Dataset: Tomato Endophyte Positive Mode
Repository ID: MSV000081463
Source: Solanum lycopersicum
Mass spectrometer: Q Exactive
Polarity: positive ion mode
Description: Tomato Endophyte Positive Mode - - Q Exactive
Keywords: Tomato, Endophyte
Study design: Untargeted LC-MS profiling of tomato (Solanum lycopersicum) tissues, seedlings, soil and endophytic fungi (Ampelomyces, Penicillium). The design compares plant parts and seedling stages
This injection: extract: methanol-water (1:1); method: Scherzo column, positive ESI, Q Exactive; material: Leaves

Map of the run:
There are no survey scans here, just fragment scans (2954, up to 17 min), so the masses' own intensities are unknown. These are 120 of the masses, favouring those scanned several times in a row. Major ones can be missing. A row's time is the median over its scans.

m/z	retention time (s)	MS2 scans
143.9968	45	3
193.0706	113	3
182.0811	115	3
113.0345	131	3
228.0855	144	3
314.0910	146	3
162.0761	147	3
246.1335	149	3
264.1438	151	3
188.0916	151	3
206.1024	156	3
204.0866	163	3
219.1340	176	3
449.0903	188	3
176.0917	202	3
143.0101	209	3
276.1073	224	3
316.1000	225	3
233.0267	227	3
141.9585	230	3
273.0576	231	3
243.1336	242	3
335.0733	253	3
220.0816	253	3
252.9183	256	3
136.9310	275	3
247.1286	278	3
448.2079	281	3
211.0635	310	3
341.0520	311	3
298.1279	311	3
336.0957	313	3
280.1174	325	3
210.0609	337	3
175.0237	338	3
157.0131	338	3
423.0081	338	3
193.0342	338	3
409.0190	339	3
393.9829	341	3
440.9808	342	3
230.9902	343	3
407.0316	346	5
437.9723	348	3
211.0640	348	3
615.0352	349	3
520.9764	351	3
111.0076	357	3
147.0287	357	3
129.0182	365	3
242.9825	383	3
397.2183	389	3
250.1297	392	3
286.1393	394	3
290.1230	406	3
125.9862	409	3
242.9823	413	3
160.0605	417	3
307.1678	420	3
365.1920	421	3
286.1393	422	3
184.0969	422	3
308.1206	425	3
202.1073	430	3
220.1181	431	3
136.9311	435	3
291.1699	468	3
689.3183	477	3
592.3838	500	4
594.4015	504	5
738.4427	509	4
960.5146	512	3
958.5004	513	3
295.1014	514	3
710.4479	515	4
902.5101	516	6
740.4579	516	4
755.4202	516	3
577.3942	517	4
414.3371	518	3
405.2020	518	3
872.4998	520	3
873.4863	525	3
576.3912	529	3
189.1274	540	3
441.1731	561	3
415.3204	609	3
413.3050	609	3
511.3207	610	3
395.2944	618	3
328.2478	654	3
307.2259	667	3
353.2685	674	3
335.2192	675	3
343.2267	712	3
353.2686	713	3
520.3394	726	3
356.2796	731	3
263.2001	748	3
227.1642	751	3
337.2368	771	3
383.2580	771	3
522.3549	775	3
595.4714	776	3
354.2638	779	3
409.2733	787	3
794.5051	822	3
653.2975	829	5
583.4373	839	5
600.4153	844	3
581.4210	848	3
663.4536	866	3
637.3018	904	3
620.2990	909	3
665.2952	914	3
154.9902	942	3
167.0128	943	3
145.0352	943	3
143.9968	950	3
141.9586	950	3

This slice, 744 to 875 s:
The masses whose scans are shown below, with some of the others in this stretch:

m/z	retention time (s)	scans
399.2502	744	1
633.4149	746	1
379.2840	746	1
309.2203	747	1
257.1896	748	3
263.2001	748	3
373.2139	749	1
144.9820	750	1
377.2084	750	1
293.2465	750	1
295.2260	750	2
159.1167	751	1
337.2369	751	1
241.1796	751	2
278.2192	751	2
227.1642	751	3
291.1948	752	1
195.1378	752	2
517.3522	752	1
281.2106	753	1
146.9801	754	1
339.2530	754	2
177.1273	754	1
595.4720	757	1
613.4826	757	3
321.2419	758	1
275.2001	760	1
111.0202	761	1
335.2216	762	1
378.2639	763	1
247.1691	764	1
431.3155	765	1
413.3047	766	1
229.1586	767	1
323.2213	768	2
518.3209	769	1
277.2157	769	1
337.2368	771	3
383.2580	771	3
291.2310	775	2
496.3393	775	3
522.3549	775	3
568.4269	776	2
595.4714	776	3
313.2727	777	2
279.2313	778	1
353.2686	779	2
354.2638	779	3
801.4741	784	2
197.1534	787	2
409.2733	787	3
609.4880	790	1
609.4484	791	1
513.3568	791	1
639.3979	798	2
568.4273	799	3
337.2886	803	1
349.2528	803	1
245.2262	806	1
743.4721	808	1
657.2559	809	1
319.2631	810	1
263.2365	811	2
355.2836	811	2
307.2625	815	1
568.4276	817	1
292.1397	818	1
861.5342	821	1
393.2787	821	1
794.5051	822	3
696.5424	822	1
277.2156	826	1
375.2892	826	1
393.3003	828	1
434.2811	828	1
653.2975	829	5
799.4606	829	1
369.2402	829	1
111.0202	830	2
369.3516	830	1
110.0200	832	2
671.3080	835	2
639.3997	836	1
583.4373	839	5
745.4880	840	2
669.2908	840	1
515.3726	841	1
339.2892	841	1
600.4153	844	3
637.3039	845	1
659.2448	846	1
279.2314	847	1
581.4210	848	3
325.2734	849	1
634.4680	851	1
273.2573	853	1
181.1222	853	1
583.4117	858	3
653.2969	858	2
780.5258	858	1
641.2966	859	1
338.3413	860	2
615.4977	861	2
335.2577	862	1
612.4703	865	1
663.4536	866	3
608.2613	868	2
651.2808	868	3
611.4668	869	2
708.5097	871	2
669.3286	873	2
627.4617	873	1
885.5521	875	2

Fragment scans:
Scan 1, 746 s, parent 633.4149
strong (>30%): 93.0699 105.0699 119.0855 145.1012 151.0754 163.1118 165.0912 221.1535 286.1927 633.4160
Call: Ion formula probably C40H57O6+.
Annotated peaks:
- 633.4160 = C40H57O6+ (precursor)
- 286.1927 = C19H26O2+•
- 221.1535 = C14H21O2+
- 165.0912 = C10H13O2+
- 163.1118 = C11H15O+
- 151.0754 = C9H11O2+
- 145.1012 = C11H13+
- 119.0855 = C9H11+
- 105.0699 = C8H9+
- 93.0699 = C7H9+

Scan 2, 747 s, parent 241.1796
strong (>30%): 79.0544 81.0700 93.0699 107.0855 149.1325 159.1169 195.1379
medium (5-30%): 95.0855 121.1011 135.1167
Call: A weak lead: FA 12:2;O ethyl ester, C14H24O3, [M+H]+.
Annotated peaks:
- 195.1379 = C12H19O2+ loss of C2H6O
- 159.1169 = C12H15+
- 149.1325 = C11H17+ loss of C3H8O3
- 135.1167 = C10H15+
- 121.1011 = C9H13+
- 107.0855 = C8H11+
- 95.0855 = C7H11+
- 93.0699 = C7H9+
- 81.0700 = C6H9+
- 79.0544 = C6H7+

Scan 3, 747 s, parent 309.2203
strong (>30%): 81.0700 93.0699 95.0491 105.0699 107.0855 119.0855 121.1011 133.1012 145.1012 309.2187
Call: Candidate ion formulas, none certain: C22H29O+ 0.70. Assuming C22H29O+: assigned product ions: 145.1012 C11H13+, 133.1012 C10H13+, 121.1011 C9H13+, 119.0855 C9H11+, 107.0855 C8H11+, 105.0699 C8H9+, 95.0491 C6H7O+, 93.0699 C7H9+, 81.0700 C6H9+. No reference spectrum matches.

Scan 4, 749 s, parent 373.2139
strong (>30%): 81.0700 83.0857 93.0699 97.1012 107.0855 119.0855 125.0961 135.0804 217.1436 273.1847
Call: Ion formula probably C21H34KO3+. Another ion of the same compound would help confirm this.
Annotated peaks:
- 273.1847 = C18H25O2+
- 135.0804 = C9H11O+
- 125.0961 = C8H13O+
- 119.0855 = C9H11+
- 107.0855 = C8H11+
- 97.1012 = C7H13+
- 93.0699 = C7H9+
- 83.0857 = C6H11+
- 81.0700 = C6H9+

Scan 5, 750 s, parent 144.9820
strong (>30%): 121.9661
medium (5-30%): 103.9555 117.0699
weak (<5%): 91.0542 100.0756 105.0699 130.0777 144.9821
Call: Likely inorganic or metal-containing ion. A better scan would help confirm this.

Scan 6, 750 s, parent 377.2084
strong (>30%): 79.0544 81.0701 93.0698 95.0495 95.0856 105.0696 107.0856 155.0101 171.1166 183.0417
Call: Ion formula probably C20H34KO4+. Class: Prenol lipids. A better scan would help confirm this.
Annotated peaks:
- 183.0417 = C7H12KO3+
- 171.1166 = C13H15+
- 155.0101 = C5H8KO3+
- 107.0856 = C8H11+
- 105.0696 = C8H9+
- 95.0856 = C7H11+
- 95.0495 = C6H7O+
- 93.0698 = C7H9+
- 81.0701 = C6H9+
- 79.0544 = C6H7+

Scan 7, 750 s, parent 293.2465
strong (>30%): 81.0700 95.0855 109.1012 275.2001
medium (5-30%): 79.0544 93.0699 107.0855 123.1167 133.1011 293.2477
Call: A weak lead: FA 18:3 methyl ester, C19H32O2, [M+H]+.
Annotated peaks:
- 293.2477 = C19H33O2+ (precursor)
- 133.1011 = C10H13+
- 123.1167 = C9H15+
- 109.1012 = C8H13+
- 107.0855 = C8H11+
- 95.0855 = C7H11+
- 93.0699 = C7H9+
- 81.0700 = C6H9+
- 79.0544 = C6H7+

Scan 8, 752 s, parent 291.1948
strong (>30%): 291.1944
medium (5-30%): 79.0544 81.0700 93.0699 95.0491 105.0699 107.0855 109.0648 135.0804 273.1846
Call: Composition C18H27O3+; not identified further.
Annotated peaks:
- 291.1944 = C18H27O3+ (precursor)
- 273.1846 = C18H25O2+ loss of H2O
- 135.0804 = C9H11O+
- 109.0648 = C7H9O+
- 107.0855 = C8H11+
- 105.0699 = C8H9+
- 95.0491 = C6H7O+
- 93.0699 = C7H9+
- 81.0700 = C6H9+
- 79.0544 = C6H7+

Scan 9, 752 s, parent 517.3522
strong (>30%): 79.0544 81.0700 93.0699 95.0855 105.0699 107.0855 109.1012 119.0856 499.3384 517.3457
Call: Fragments with one fitting formula: 119.0856 C9H11+, 109.1012 C8H13+, 107.0855 C8H11+, 105.0699 C8H9+, 95.0855 C7H11+, 93.0699 C7H9+, 81.0700 C6H9+, 79.0544 C6H7+. Formula: undetermined. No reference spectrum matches.

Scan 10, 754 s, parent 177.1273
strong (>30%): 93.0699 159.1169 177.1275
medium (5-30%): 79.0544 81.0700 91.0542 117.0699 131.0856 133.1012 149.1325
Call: Composition C12H17O+; not identified further.
Annotated peaks:
- 177.1275 = C12H17O+ (precursor)
- 159.1169 = C12H15+ loss of H2O
- 149.1325 = C11H17+ loss of CO
- 133.1012 = C10H13+ loss of C2H4O
- 131.0856 = C10H11+ loss of C2H6O
- 117.0699 = C9H9+ loss of C3H8O
- 93.0699 = C7H9+ loss of C5H8O
- 91.0542 = C7H7+ loss of C5H10O
- 81.0700 = C6H9+ loss of C6H8O
- 79.0544 = C6H7+ loss of C6H10O

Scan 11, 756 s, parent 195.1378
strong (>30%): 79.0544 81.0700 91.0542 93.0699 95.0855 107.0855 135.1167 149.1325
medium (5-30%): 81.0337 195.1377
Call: Composition C12H19O2+; not identified further. Possibly formed in the source.
Annotated peaks:
- 195.1377 = C12H19O2+ (precursor)
- 149.1325 = C11H17+ loss of CH2O2
- 135.1167 = C10H15+ loss of C2H4O2
- 107.0855 = C8H11+ loss of C4H8O2
- 95.0855 = C7H11+
- 93.0699 = C7H9+
- 91.0542 = C7H7+
- 81.0700 = C6H9+
- 81.0337 = C5H5O+
- 79.0544 = C6H7+

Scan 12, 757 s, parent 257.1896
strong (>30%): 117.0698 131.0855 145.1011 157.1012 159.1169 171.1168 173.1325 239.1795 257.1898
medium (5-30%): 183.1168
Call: Composition C18H25O+; not identified further.
Annotated peaks:
- 257.1898 = C18H25O+ (precursor)
- 239.1795 = C18H23+ loss of H2O
- 183.1168 = C14H15+ loss of C4H10O
- 173.1325 = C13H17+ loss of C5H8O
- 171.1168 = C13H15+ loss of C5H10O
- 159.1169 = C12H15+ loss of C6H10O
- 157.1012 = C12H13+
- 145.1011 = C11H13+
- 131.0855 = C10H11+
- 117.0698 = C9H9+

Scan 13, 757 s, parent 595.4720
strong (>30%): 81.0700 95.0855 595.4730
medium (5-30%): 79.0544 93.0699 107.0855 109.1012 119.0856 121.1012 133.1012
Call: Composition C39H63O4+; not identified further. Class: Glycerolipids.
Annotated peaks:
- 595.4730 = C39H63O4+ (precursor)
- 133.1012 = C10H13+
- 121.1012 = C9H13+
- 119.0856 = C9H11+
- 109.1012 = C8H13+
- 107.0855 = C8H11+
- 95.0855 = C7H11+
- 93.0699 = C7H9+
- 81.0700 = C6H9+
- 79.0544 = C6H7+

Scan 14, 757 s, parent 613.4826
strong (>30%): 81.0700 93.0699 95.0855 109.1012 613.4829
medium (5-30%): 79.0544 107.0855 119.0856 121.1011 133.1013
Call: Composition C39H65O5+; not identified further. Class: Glycerolipids.
Annotated peaks:
- 613.4829 = C39H65O5+ (precursor)
- 133.1013 = C10H13+
- 121.1011 = C9H13+
- 119.0856 = C9H11+
- 109.1012 = C8H13+
- 107.0855 = C8H11+
- 95.0855 = C7H11+
- 93.0699 = C7H9+
- 81.0700 = C6H9+
- 79.0544 = C6H7+

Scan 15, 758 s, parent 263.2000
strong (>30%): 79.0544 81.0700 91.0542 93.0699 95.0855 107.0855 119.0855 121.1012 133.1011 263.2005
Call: Composition C17H27O2+; not identified further.
Annotated peaks:
- 263.2005 = C17H27O2+ (precursor)
- 133.1011 = C10H13+
- 121.1012 = C9H13+
- 119.0855 = C9H11+
- 107.0855 = C8H11+
- 95.0855 = C7H11+
- 93.0699 = C7H9+
- 91.0542 = C7H7+
- 81.0700 = C6H9+
- 79.0544 = C6H7+

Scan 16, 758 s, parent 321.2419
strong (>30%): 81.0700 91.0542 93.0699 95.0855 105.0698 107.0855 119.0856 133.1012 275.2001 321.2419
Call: Composition C20H33O3+; not identified further.
Annotated peaks:
- 321.2419 = C20H33O3+ (precursor)
- 275.2001 = C18H27O2+ loss of C2H6O
- 133.1012 = C10H13+
- 119.0856 = C9H11+
- 107.0855 = C8H11+
- 105.0698 = C8H9+
- 95.0855 = C7H11+
- 93.0699 = C7H9+
- 91.0542 = C7H7+
- 81.0700 = C6H9+

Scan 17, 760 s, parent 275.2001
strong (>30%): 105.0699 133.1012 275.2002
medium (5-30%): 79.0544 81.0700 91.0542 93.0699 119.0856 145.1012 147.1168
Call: Composition C18H27O2+; not identified further. Class: Fatty Acyls. Possibly formed in the source.
Annotated peaks:
- 275.2002 = C18H27O2+ (precursor)
- 147.1168 = C11H15+
- 145.1012 = C11H13+
- 133.1012 = C10H13+
- 119.0856 = C9H11+
- 105.0699 = C8H9+
- 93.0699 = C7H9+
- 91.0542 = C7H7+
- 81.0700 = C6H9+
- 79.0544 = C6H7+

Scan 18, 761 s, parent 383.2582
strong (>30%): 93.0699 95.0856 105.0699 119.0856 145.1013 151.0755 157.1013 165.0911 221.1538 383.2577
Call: Composition C25H35O3+; not identified further.
Annotated peaks:
- 383.2577 = C25H35O3+ (precursor)
- 221.1538 = C14H21O2+
- 165.0911 = C10H13O2+
- 157.1013 = C12H13+
- 151.0755 = C9H11O2+
- 145.1013 = C11H13+
- 119.0856 = C9H11+
- 105.0699 = C8H9+
- 95.0856 = C7H11+
- 93.0699 = C7H9+

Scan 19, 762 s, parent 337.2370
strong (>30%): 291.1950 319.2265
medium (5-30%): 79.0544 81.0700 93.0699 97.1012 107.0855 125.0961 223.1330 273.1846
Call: Composition C20H33O4+; not identified further.
Annotated peaks:
- 319.2265 = C20H31O3+ loss of H2O
- 291.1950 = C18H27O3+ loss of C2H6O
- 273.1846 = C18H25O2+
- 223.1330 = C13H19O3+
- 125.0961 = C8H13O+
- 107.0855 = C8H11+
- 97.1012 = C7H13+
- 93.0699 = C7H9+
- 81.0700 = C6H9+
- 79.0544 = C6H7+

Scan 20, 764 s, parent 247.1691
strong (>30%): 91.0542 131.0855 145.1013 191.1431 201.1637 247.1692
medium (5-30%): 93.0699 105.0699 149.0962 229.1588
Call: Composition C16H23O2+; not identified further.
Annotated peaks:
- 247.1692 = C16H23O2+ (precursor)
- 229.1588 = C16H21O+ loss of H2O
- 201.1637 = C15H21+ loss of CH2O2
- 191.1431 = C13H19O+ loss of C3H4O
- 149.0962 = C10H13O+ loss of C6H10O
- 145.1013 = C11H13+
- 131.0855 = C10H11+
- 105.0699 = C8H9+
- 93.0699 = C7H9+
- 91.0542 = C7H7+

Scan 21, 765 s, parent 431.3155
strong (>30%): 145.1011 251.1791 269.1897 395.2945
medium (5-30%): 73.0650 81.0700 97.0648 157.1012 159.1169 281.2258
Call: Composition C27H43O4+; not identified further. Class: Steroids and steroid derivatives.
Annotated peaks:
- 395.2945 = C27H39O2+ loss of 2 H2O
- 281.2258 = C21H29+
- 269.1897 = C19H25O+
- 159.1169 = C12H15+
- 157.1012 = C12H13+
- 145.1011 = C11H13+
- 97.0648 = C6H9O+
- 81.0700 = C6H9+
- 73.0650 = C4H9O+

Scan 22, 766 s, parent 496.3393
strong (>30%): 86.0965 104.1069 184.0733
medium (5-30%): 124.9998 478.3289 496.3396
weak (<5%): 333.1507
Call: Fragments are those of a lysophosphatidylcholine. Mass fits LPC 16:0, C24H50NO7P, as [M+H]+. Branching and the place of the chain on the backbone are not determined.
Annotated peaks:
- 496.3396 = C24H51NO7P+ (precursor)
- 478.3289 = C24H49NO6P+ loss of H2O
- 184.0733 = C5H15NO4P+
- 124.9998 = C2H6O4P+
- 104.1069 = C5H14NO+
- 86.0965 = C5H12N+

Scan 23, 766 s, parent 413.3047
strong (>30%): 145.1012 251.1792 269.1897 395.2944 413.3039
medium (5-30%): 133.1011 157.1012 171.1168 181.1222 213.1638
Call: Composition C27H41O3+; not identified further.
Annotated peaks:
- 413.3039 = C27H41O3+ (precursor)
- 395.2944 = C27H39O2+ loss of H2O
- 269.1897 = C19H25O+
- 251.1792 = C19H23+
- 213.1638 = C16H21+
- 181.1222 = C11H17O2+
- 171.1168 = C13H15+
- 157.1012 = C12H13+
- 145.1012 = C11H13+
- 133.1011 = C10H13+

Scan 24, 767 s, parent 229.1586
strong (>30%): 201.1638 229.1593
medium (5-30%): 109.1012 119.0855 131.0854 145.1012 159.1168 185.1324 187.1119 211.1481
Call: Composition C16H21O+; not identified further.
Annotated peaks:
- 229.1593 = C16H21O+ (precursor)
- 211.1481 = C16H19+ loss of H2O
- 201.1638 = C15H21+ loss of CO
- 187.1119 = C13H15O+ loss of C3H6
- 185.1324 = C14H17+ loss of C2H4O
- 159.1168 = C12H15+ loss of C4H6O
- 145.1012 = C11H13+ loss of C5H8O
- 131.0854 = C10H11+ loss of C6H10O
- 119.0855 = C9H11+
- 109.1012 = C8H13+

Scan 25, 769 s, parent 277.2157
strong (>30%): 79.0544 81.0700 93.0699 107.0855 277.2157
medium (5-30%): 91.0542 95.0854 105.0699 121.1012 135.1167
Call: Composition C18H29O2+; not identified further.
Annotated peaks:
- 277.2157 = C18H29O2+ (precursor)
- 135.1167 = C10H15+
- 121.1012 = C9H13+
- 107.0855 = C8H11+
- 105.0699 = C8H9+
- 95.0854 = C7H11+
- 93.0699 = C7H9+
- 91.0542 = C7H7+
- 81.0700 = C6H9+
- 79.0544 = C6H7+

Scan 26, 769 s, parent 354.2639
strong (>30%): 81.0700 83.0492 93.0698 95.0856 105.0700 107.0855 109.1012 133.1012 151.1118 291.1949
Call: Composition C20H36NO4+; not identified further. Class: Fatty Acyls.
Annotated peaks:
- 291.1949 = C18H27O3+
- 151.1118 = C10H15O+
- 133.1012 = C10H13+
- 109.1012 = C8H13+
- 107.0855 = C8H11+
- 105.0700 = C8H9+
- 95.0856 = C7H11+
- 93.0698 = C7H9+
- 83.0492 = C5H7O+
- 81.0700 = C6H9+

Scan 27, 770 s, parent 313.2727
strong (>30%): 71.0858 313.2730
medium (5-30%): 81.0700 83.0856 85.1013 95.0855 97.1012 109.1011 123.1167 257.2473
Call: Composition C19H37O3+; not identified further. Class: Glycerolipids.
Annotated peaks:
- 313.2730 = C19H37O3+ (precursor)
- 257.2473 = C16H33O2+ loss of C3H4O
- 123.1167 = C9H15+
- 109.1011 = C8H13+
- 97.1012 = C7H13+
- 95.0855 = C7H11+
- 85.1013 = C6H13+
- 83.0856 = C6H11+
- 81.0700 = C6H9+
- 71.0858 = C5H11+

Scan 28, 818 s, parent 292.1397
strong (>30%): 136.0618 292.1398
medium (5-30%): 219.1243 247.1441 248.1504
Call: C13H18N5O3+; most likely C13H17N5O3 as [M+H]+. No structure assigned.
Annotated peaks:
- 292.1398 = C13H18N5O3+ (precursor)
- 248.1504 = C12H18N5O+ loss of CO2
- 219.1243 = C11H15N4O+ loss of C2H3NO2
- 136.0618 = C5H6N5+

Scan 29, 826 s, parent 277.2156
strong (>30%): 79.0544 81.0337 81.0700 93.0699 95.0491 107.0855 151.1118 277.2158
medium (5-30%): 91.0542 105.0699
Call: Composition C18H29O2+; not identified further. Possibly formed in the source.
Annotated peaks:
- 277.2158 = C18H29O2+ (precursor)
- 151.1118 = C10H15O+
- 107.0855 = C8H11+
- 105.0699 = C8H9+
- 95.0491 = C6H7O+
- 93.0699 = C7H9+
- 91.0542 = C7H7+
- 81.0700 = C6H9+
- 81.0337 = C5H5O+
- 79.0544 = C6H7+

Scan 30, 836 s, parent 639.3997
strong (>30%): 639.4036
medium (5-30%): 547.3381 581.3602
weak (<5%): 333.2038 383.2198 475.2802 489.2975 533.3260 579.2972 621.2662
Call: C40H56NaO5+; most likely C40H56O5 as [M+Na]+. No structure assigned. Another ion of the same compound would help confirm this.
Annotated peaks:
- 639.4036 = C40H56NaO5+ (precursor)
- 547.3381 = C33H48NaO5+ loss of C7H8
- 489.2975 = C30H42NaO4+
- 475.2802 = C29H40NaO4+
- 383.2198 = C22H32NaO4+
- 333.2038 = C18H30NaO4+

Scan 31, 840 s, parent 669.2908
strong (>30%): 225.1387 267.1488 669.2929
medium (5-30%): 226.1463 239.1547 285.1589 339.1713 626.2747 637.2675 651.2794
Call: Ion formula probably C37H41N4O8+.
Annotated peaks:
- 669.2929 = C37H41N4O8+ (precursor)
- 651.2794 = C37H39N4O7+ loss of H2O
- 637.2675 = C36H37N4O7+ loss of CH4O
- 339.1713 = C20H23N2O3+
- 285.1589 = C17H21N2O2+
- 267.1488 = C17H19N2O+
- 239.1547 = C16H19N2+
- 226.1463 = C15H18N2+•
- 225.1387 = C15H17N2+

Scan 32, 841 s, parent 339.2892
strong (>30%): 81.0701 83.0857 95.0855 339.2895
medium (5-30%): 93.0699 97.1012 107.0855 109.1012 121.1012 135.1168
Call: C21H39O3+; most likely C21H40O4 as [M+H-H2O]+. No structure assigned. Class: Glycerolipids.
Annotated peaks:
- 339.2895 = C21H39O3+ (precursor)
- 135.1168 = C10H15+
- 121.1012 = C9H13+
- 109.1012 = C8H13+
- 107.0855 = C8H11+
- 97.1012 = C7H13+
- 95.0855 = C7H11+
- 93.0699 = C7H9+
- 83.0857 = C6H11+
- 81.0701 = C6H9+

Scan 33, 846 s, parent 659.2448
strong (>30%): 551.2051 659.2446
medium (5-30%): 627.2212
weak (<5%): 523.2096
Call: Candidate ion formulas, none certain: C35H40NaO11+ 0.19. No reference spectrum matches.

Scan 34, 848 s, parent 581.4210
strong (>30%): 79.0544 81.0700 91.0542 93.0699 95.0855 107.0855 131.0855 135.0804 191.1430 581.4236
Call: Level 4: C37H56O5 | [M+H]+.
Annotated peaks:
- 581.4236 = C37H57O5+ (precursor)
- 191.1430 = C13H19O+
- 135.0804 = C9H11O+
- 131.0855 = C10H11+
- 107.0855 = C8H11+
- 95.0855 = C7H11+
- 93.0699 = C7H9+
- 91.0542 = C7H7+
- 81.0700 = C6H9+
- 79.0544 = C6H7+

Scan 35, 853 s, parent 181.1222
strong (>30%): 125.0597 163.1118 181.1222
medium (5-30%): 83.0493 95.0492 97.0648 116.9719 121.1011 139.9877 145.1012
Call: Composition C11H17O2+; not identified further.
Annotated peaks:
- 181.1222 = C11H17O2+ (precursor)
- 163.1118 = C11H15O+ loss of H2O
- 145.1012 = C11H13+ loss of 2 H2O
- 125.0597 = C7H9O2+ loss of C4H8
- 121.1011 = C9H13+ loss of C2H4O2
- 97.0648 = C6H9O+ loss of C5H8O
- 95.0492 = C6H7O+ loss of C5H10O
- 83.0493 = C5H7O+ loss of C6H10O

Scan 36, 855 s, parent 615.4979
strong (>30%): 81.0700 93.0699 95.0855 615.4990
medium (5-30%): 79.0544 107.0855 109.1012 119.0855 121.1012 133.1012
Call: Composition C39H67O5+; not identified further. Class: Glycerolipids.
Annotated peaks:
- 615.4990 = C39H67O5+ (precursor)
- 133.1012 = C10H13+
- 121.1012 = C9H13+
- 119.0855 = C9H11+
- 109.1012 = C8H13+
- 107.0855 = C8H11+
- 95.0855 = C7H11+
- 93.0699 = C7H9+
- 81.0700 = C6H9+
- 79.0544 = C6H7+

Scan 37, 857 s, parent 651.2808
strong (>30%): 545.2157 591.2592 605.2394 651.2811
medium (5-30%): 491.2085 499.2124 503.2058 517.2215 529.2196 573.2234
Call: C37H39N4O7+; most likely C37H38N4O7 as [M+H]+. No structure assigned. Class: Tetrapyrroles and derivatives.
Annotated peaks:
- 651.2811 = C37H39N4O7+ (precursor)
- 605.2394 = C35H33N4O6+ loss of C2H6O
- 591.2592 = C35H35N4O5+ loss of C2H4O2
- 573.2234 = C35H31N3O5+•
- 545.2157 = C30H31N3O7+•
- 529.2196 = C30H31N3O6+•

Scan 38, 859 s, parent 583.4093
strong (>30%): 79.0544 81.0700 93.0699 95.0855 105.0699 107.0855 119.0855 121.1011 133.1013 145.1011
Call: Fragments with one fitting formula: 145.1011 C11H13+, 133.1013 C10H13+, 121.1011 C9H13+, 119.0855 C9H11+, 107.0855 C8H11+, 105.0699 C8H9+, 95.0855 C7H11+, 93.0699 C7H9+, 81.0700 C6H9+, 79.0544 C6H7+. Candidate ion formulas, none certain: C35H55N2O5+ 0.48. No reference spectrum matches.

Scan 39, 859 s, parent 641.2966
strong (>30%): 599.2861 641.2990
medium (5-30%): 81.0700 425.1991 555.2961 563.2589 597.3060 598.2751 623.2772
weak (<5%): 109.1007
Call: Losses from the precursor: C2H2O to 599.2861, CO2 to 597.3060, C3H2O3 to 555.2961. Fragments with one fitting formula: 81.0700 C6H9+. Formula: undetermined. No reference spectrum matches.

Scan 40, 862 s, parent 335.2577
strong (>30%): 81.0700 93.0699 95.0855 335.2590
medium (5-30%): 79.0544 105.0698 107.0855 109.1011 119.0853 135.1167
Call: Composition C21H35O3+; not identified further.
Annotated peaks:
- 335.2590 = C21H35O3+ (precursor)
- 135.1167 = C10H15+
- 119.0853 = C9H11+
- 109.1011 = C8H13+
- 107.0855 = C8H11+
- 105.0698 = C8H9+
- 95.0855 = C7H11+
- 93.0699 = C7H9+
- 81.0700 = C6H9+
- 79.0544 = C6H7+

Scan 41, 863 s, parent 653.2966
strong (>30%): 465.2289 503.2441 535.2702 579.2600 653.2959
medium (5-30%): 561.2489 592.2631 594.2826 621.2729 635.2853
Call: C37H41N4O7+; most likely C37H40N4O7 as [M+H]+. No structure assigned. Class: Tetrapyrroles and derivatives.
Annotated peaks:
- 653.2959 = C37H41N4O7+ (precursor)
- 635.2853 = C37H39N4O6+ loss of H2O
- 621.2729 = C36H37N4O6+ loss of CH4O
- 579.2600 = C34H35N4O5+ loss of C3H6O2
- 561.2489 = C34H33N4O4+ loss of C3H8O3
Candidates for C37H40N4O7 [M+H]+, with the chance of each:
- C=Cc1c(C)c2cc3nc(c4c5nc(cc6[nH]c(cc1[nH]2)c(C)c6CC)C(C)=C5C(=O)OC4(OC)C(=O)OC)C(CCC(=O)OC)C3C (0.15)
- C=Cc1c2[nH]c(c1C)C=C1N=C(C(=C(O)C(=O)OC)C3=NC(=CC4=NC(=C2)C(C)=C4CC)C(C)=C3C(=O)OC)C(CCC(=O)OC)C1C (0.15)
- CCC1=C(C=O)c2cc3[nH]c(cc4nc(c5c6[nH]c(cc1n2)c(C)c6C(=O)C5(OC)C(=O)OC)C(CCC(=O)OC)C4C)c(C)c3CC (in silico) (0.03)
- something else (0.67)

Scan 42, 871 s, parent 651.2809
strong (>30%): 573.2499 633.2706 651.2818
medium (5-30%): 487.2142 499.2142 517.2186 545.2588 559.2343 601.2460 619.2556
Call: C37H39N4O7+; most likely C37H38N4O7 as [M+H]+. No structure assigned. Class: Tetrapyrroles and derivatives.
Annotated peaks:
- 651.2818 = C37H39N4O7+ (precursor)
- 633.2706 = C37H37N4O6+ loss of H2O
- 619.2556 = C36H35N4O6+ loss of CH4O
- 601.2460 = C36H33N4O5+
- 573.2499 = C35H33N4O4+ loss of C2H6O3
- 559.2343 = C34H31N4O4+ loss of C3H8O3
- 517.2186 = C29H31N3O6+•

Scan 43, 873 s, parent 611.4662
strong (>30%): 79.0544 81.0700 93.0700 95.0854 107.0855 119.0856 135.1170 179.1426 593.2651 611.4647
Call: Composition C39H63O5+; not identified further.
Annotated peaks:
- 611.4647 = C39H63O5+ (precursor)
- 179.1426 = C12H19O+
- 135.1170 = C10H15+
- 119.0856 = C9H11+
- 107.0855 = C8H11+
- 95.0854 = C7H11+
- 93.0700 = C7H9+
- 81.0700 = C6H9+
- 79.0544 = C6H7+

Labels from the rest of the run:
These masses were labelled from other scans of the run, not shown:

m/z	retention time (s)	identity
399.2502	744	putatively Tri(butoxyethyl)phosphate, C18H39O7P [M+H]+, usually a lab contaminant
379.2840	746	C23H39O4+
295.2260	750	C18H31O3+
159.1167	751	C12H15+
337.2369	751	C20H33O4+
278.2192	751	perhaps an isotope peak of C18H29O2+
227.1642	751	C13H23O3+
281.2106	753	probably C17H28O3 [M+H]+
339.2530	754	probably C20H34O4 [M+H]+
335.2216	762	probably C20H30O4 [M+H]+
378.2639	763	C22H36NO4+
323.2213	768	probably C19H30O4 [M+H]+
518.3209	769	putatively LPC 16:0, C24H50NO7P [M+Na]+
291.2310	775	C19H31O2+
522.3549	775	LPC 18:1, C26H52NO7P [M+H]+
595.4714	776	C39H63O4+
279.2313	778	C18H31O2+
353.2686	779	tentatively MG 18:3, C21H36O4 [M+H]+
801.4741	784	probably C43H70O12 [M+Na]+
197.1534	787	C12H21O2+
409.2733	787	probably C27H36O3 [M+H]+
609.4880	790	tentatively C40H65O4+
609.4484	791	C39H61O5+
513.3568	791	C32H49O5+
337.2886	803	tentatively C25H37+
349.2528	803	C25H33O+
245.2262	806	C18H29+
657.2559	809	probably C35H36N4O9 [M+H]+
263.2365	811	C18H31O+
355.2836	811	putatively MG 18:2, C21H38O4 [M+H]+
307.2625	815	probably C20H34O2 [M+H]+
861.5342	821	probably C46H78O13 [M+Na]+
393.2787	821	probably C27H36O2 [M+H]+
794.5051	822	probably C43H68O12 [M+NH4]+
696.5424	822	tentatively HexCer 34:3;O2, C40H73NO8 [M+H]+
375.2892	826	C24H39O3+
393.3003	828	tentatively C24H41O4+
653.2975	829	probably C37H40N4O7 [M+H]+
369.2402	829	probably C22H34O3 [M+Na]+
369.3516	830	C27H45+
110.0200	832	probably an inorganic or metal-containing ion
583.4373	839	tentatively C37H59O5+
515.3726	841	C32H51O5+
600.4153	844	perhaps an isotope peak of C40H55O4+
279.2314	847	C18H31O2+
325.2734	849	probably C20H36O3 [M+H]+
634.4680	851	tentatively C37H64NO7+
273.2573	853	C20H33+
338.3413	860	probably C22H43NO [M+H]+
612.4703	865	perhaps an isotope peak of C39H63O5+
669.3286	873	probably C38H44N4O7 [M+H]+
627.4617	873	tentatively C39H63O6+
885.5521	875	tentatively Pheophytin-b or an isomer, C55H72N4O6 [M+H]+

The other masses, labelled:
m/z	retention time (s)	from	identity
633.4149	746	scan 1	tentatively C40H57O6+
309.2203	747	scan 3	unlabelled
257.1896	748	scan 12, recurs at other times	C18H25O+ (perhaps background, or a peak's tail)
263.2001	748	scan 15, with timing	probably [M+H-H2O]+ of the molecule that gives 281.2106 (C17H28O3)
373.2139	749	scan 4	tentatively C21H34KO3+
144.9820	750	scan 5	probably an inorganic or metal-containing ion
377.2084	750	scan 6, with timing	probably [M+K]+ of the molecule that gives 339.2530 (C20H34O4)
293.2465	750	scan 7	tentatively FA 18:3 methyl ester, C19H32O2 [M+H]+
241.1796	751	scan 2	tentatively FA 12:2;O ethyl ester, C14H24O3 [M+H]+
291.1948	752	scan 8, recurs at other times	C18H27O3+ (perhaps background, or a peak's tail)
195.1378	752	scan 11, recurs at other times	C12H19O2+ (perhaps background, or a peak's tail)
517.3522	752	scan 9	unlabelled
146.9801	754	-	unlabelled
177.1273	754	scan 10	C12H17O+
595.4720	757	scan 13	C39H63O4+
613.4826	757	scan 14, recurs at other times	C39H65O5+ (perhaps background, or a peak's tail)
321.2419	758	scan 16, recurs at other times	C20H33O3+ (perhaps background, or a peak's tail)
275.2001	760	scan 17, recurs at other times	C18H27O2+ (perhaps background, or a peak's tail)
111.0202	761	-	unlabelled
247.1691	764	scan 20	C16H23O2+
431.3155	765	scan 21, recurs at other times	C27H43O4+ (perhaps background, or a peak's tail)
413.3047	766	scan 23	C27H41O3+
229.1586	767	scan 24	C16H21O+
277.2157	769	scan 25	C18H29O2+
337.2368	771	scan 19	C20H33O4+
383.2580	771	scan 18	C25H35O3+
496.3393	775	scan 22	LPC 16:0, C24H50NO7P [M+H]+
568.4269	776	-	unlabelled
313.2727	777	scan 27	C19H37O3+
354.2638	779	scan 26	C20H36NO4+
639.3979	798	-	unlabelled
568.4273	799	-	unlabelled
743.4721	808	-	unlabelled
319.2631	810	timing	probably [M+H-2H2O]+ of the molecule that gives 355.2836 (putatively MG 18:2)
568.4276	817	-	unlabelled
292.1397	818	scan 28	probably C13H17N5O3 [M+H]+
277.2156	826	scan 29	C18H29O2+
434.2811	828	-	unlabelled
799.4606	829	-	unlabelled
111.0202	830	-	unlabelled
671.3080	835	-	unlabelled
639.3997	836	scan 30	probably C40H56O5 [M+Na]+
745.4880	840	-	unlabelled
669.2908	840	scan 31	tentatively C37H41N4O8+
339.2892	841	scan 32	probably C21H40O4 [M+H-H2O]+
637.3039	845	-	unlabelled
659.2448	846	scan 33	unlabelled
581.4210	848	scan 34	probably C37H56O5 [M+H]+
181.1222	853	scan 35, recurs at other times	C11H17O2+ (perhaps background, or a peak's tail)
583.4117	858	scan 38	unlabelled
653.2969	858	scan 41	probably C37H40N4O7 [M+H]+
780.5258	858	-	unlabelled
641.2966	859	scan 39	unlabelled
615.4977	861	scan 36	C39H67O5+
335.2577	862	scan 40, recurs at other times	C21H35O3+ (perhaps background, or a peak's tail)
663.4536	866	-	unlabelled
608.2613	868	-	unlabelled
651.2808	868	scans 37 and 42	probably C37H38N4O7 [M+H]+
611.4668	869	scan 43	C39H63O5+
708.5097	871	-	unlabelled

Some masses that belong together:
- At 753 s, 2 masses probably come from one molecule, C17H28O3: 281.2106 [M+H]+ and 263.2001 [M+H-H2O]+.
- At 754 s, 2 masses probably come from one molecule, C20H34O4: 339.2530 [M+H]+ and 377.2084 [M+K]+.
- At 811 s, 2 masses probably come from one molecule, putatively MG 18:2 (C21H38O4): 355.2836 [M+H]+ and 319.2631 [M+H-2H2O]+.